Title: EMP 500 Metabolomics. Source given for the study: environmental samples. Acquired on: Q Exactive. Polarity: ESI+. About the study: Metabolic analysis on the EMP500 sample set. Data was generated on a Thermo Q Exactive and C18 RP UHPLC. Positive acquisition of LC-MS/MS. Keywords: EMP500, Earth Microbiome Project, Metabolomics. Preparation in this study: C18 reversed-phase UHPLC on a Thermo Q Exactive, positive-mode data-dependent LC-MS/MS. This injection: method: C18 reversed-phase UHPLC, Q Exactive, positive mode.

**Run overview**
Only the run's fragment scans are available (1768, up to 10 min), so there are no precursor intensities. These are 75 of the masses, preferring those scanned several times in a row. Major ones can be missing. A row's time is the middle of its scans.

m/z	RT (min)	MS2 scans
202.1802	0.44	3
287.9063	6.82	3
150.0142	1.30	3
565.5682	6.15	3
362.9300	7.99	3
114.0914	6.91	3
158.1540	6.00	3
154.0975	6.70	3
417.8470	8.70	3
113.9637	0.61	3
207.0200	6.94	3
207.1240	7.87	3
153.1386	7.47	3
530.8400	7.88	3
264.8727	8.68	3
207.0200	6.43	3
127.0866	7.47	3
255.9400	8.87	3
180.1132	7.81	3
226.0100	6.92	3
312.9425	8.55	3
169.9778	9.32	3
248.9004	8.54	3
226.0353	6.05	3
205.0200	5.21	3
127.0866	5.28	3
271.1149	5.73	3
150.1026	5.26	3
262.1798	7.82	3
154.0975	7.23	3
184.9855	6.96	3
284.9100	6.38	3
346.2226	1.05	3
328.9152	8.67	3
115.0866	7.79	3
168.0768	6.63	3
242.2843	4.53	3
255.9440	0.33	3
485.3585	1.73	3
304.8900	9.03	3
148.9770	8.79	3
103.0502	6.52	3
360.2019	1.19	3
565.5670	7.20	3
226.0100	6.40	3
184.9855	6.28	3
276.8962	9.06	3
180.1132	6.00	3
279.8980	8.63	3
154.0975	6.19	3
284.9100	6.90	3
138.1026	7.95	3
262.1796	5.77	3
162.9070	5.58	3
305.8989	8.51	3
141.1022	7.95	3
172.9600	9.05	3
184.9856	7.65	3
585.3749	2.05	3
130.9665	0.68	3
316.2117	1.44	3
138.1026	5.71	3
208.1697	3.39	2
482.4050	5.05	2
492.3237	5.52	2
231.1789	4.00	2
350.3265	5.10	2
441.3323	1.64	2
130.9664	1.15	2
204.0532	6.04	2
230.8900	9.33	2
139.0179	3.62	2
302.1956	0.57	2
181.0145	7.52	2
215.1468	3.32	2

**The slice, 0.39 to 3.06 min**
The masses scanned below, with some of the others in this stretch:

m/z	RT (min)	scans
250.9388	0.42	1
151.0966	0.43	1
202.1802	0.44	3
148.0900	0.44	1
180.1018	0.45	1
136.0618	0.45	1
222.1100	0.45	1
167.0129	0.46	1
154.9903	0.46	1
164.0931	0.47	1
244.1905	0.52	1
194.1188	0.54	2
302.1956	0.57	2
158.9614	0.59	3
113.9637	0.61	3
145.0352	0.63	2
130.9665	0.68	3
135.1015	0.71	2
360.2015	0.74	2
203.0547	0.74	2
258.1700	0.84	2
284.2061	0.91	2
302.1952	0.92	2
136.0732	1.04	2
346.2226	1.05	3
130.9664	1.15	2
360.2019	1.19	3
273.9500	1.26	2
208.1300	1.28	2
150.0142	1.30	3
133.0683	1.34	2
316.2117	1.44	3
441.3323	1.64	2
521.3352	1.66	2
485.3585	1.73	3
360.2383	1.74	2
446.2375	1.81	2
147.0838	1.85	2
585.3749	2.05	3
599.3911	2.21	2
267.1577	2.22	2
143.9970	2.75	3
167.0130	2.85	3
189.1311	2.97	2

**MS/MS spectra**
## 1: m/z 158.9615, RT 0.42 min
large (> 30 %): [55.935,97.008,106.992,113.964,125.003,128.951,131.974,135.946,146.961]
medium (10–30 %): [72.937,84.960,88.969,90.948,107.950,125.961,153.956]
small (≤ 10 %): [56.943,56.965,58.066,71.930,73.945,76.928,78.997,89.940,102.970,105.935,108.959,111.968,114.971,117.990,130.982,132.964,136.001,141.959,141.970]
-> Likely salt cluster ion. Estimated probability 0.80.

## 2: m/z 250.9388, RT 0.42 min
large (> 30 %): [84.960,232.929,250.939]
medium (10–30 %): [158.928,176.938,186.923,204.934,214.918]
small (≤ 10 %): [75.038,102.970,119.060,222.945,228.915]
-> Likely inorganic or metal-containing ion. Estimated probability 0.80.

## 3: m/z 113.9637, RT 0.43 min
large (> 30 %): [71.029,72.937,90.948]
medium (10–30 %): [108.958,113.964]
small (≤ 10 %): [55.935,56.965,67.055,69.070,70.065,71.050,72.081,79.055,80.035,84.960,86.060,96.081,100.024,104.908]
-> Reads as iron adduct ion (FeC2H4NO+). Estimated probability 0.97.

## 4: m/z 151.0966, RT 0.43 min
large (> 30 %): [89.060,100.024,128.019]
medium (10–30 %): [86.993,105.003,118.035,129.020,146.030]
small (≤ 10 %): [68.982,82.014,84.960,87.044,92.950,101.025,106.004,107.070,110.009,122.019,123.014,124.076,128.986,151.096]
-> The ion is C6H15O4+. Some main peaks are unassigned, so the spectrum may be mixed.

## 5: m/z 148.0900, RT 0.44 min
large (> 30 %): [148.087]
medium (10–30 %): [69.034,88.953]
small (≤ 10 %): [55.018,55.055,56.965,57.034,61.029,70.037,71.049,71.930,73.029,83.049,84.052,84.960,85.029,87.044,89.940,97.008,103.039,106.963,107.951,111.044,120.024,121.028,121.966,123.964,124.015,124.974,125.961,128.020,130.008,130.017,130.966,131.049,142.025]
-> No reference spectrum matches. No formula scored well.

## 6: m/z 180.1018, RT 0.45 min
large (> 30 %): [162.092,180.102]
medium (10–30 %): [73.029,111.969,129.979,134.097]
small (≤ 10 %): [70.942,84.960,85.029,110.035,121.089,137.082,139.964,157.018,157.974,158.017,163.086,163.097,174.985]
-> C10H14NO2+; most likely C10H13NO2 as [M+H]+. No structure assigned. Estimated probability 0.89.
Peak assignments:
  180.102 C10H14NO2+ (precursor)
  162.092 C10H12NO+ (loss of H2O)
  134.097 C9H12N+ (loss of CH2O2)
  73.029 C3H5O2+

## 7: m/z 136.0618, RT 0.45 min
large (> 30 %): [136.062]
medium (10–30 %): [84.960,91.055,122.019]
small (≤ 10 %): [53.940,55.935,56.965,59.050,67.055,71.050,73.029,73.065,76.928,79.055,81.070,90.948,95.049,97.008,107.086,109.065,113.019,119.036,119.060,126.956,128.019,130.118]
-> Tentative composition C5H6N5+.

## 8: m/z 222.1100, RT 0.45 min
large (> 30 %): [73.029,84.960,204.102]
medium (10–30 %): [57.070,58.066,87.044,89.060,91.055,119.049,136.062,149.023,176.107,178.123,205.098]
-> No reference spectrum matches. No formula scored well. Low-mass fragments fit 89.060 C4H9O2+, 87.044 C4H7O2+, 73.029 C3H5O2+, 58.066 C3H8N+, 57.070 C4H9+.

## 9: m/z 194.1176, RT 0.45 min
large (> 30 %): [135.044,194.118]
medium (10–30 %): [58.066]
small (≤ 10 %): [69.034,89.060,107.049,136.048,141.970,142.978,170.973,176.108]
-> C11H16NO2+; most likely C11H16NO2 as [M]+. No structure assigned. Estimated probability 0.86.
Possible structures for C11H16NO2 [M]+ (probability):
  57% (4-carboxyphenyl)methyl-trimethylazanium, C[N+](C)(C)Cc1ccc(C(=O)O)cc1
  6% (3-carboxyphenyl)methyl-trimethylazanium, C[N+](C)(C)Cc1cccc(C(=O)O)c1
  37% other
Peak assignments:
  194.118 C11H16NO2+ (precursor)
  135.044 C8H7O2+ (loss of C3H9N)
  107.049 C7H7O+ (loss of C4H9NO)
  58.066 C3H8N+

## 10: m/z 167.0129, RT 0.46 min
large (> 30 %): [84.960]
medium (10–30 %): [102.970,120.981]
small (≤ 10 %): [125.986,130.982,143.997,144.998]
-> Likely inorganic or metal-containing ion. Estimated probability 0.80.

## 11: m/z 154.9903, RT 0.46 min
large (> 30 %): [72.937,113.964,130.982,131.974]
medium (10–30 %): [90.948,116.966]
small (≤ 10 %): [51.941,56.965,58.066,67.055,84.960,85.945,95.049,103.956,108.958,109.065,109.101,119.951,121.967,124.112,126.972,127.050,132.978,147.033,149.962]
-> Likely inorganic or metal-containing ion. Estimated probability 0.80.

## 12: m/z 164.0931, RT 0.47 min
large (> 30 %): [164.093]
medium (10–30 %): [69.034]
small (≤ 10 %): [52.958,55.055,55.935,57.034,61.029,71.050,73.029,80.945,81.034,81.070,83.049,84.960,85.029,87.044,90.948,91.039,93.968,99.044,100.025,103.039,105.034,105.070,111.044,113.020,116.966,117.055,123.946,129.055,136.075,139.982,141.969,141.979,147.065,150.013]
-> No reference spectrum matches. No formula scored well. Mass differences fit C3H9NO2 to 73.029. Low-mass fragments fit 117.055 C5H9O3+, 103.039 C4H7O3+, 73.029 C3H5O2+, 61.029 C2H5O2+, 57.034 C3H5O+, 55.055 C4H7+.

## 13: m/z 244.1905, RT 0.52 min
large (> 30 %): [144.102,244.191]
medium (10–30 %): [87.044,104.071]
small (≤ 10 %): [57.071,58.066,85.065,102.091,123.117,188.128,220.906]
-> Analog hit: 4-Hydroxy-1-(2-hydroxyethyl)-2,2,6,6-tetramethylpiperidine | CC1(C)CC(O)CC(C)(C)N1CCO | [M+H]+ | delta +42.0106 | +C2H2O. That gives C13H25NO3 ([M+H]+). The link is tentative.
Peak assignments:
  244.191 C13H26NO3+ (precursor)
  144.102 C7H14NO2+
  123.117 C9H15+
  104.071 C4H10NO2+
  102.091 C5H12NO+
  87.044 C4H7O2+
  85.065 C5H9O+
  58.066 C3H8N+
  57.071 C4H9+

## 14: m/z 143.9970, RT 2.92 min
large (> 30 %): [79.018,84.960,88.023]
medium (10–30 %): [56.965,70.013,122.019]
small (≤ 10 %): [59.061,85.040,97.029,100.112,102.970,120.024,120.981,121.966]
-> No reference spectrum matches. No formula scored well. Low-mass fragments fit 79.018 C5H3O+.

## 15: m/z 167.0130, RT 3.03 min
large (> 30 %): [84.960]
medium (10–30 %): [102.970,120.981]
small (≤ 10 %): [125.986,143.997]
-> Likely inorganic or metal-containing ion. Estimated probability 0.80.

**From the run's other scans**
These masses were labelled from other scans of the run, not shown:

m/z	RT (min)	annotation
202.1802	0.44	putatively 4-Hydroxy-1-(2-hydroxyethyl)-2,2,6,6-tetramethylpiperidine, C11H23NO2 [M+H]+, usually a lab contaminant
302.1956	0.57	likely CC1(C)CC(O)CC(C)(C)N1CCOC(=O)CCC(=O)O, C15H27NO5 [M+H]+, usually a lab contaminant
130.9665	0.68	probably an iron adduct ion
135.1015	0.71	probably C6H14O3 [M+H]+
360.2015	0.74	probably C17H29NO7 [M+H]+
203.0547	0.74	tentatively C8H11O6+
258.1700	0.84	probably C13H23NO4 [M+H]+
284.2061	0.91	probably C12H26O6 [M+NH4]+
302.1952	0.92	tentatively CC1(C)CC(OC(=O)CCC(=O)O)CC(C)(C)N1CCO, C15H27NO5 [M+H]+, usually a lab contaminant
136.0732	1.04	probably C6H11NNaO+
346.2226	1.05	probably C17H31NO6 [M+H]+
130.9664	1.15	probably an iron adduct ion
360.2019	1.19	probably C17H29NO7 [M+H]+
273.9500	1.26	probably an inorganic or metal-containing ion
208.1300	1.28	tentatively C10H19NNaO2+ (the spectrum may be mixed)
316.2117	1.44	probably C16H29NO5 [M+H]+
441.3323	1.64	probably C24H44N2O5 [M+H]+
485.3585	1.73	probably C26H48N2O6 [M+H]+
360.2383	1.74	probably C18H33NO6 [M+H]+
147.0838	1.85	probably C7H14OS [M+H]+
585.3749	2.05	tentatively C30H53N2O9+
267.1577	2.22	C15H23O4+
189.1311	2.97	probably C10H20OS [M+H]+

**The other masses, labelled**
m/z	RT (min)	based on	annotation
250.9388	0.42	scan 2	probably an inorganic or metal-containing ion
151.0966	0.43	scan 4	probably C6H15O4+ (the spectrum may be mixed)
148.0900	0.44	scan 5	unlabelled
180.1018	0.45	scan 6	probably C10H13NO2 [M+H]+
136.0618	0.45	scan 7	tentatively C5H6N5+
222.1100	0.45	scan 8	unlabelled
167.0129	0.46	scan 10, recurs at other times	probably an inorganic or metal-containing ion (perhaps background, or a peak's tail)
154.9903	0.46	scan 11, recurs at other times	probably an inorganic or metal-containing ion (perhaps background, or a peak's tail)
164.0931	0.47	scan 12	unlabelled
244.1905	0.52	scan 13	probably C13H25NO3 [M+H]+
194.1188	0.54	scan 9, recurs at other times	probably C11H16NO2 [M]+ (perhaps background, or a peak's tail)
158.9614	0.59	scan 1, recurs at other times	probably a salt cluster ion (perhaps background, or a peak's tail)
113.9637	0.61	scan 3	probably an iron adduct ion
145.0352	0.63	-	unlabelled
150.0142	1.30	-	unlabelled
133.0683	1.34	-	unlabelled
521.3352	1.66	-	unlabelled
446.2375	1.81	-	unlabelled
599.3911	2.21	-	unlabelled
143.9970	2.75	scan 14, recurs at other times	unlabelled (perhaps background, or a peak's tail)
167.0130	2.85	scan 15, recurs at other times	probably an inorganic or metal-containing ion (perhaps background, or a peak's tail)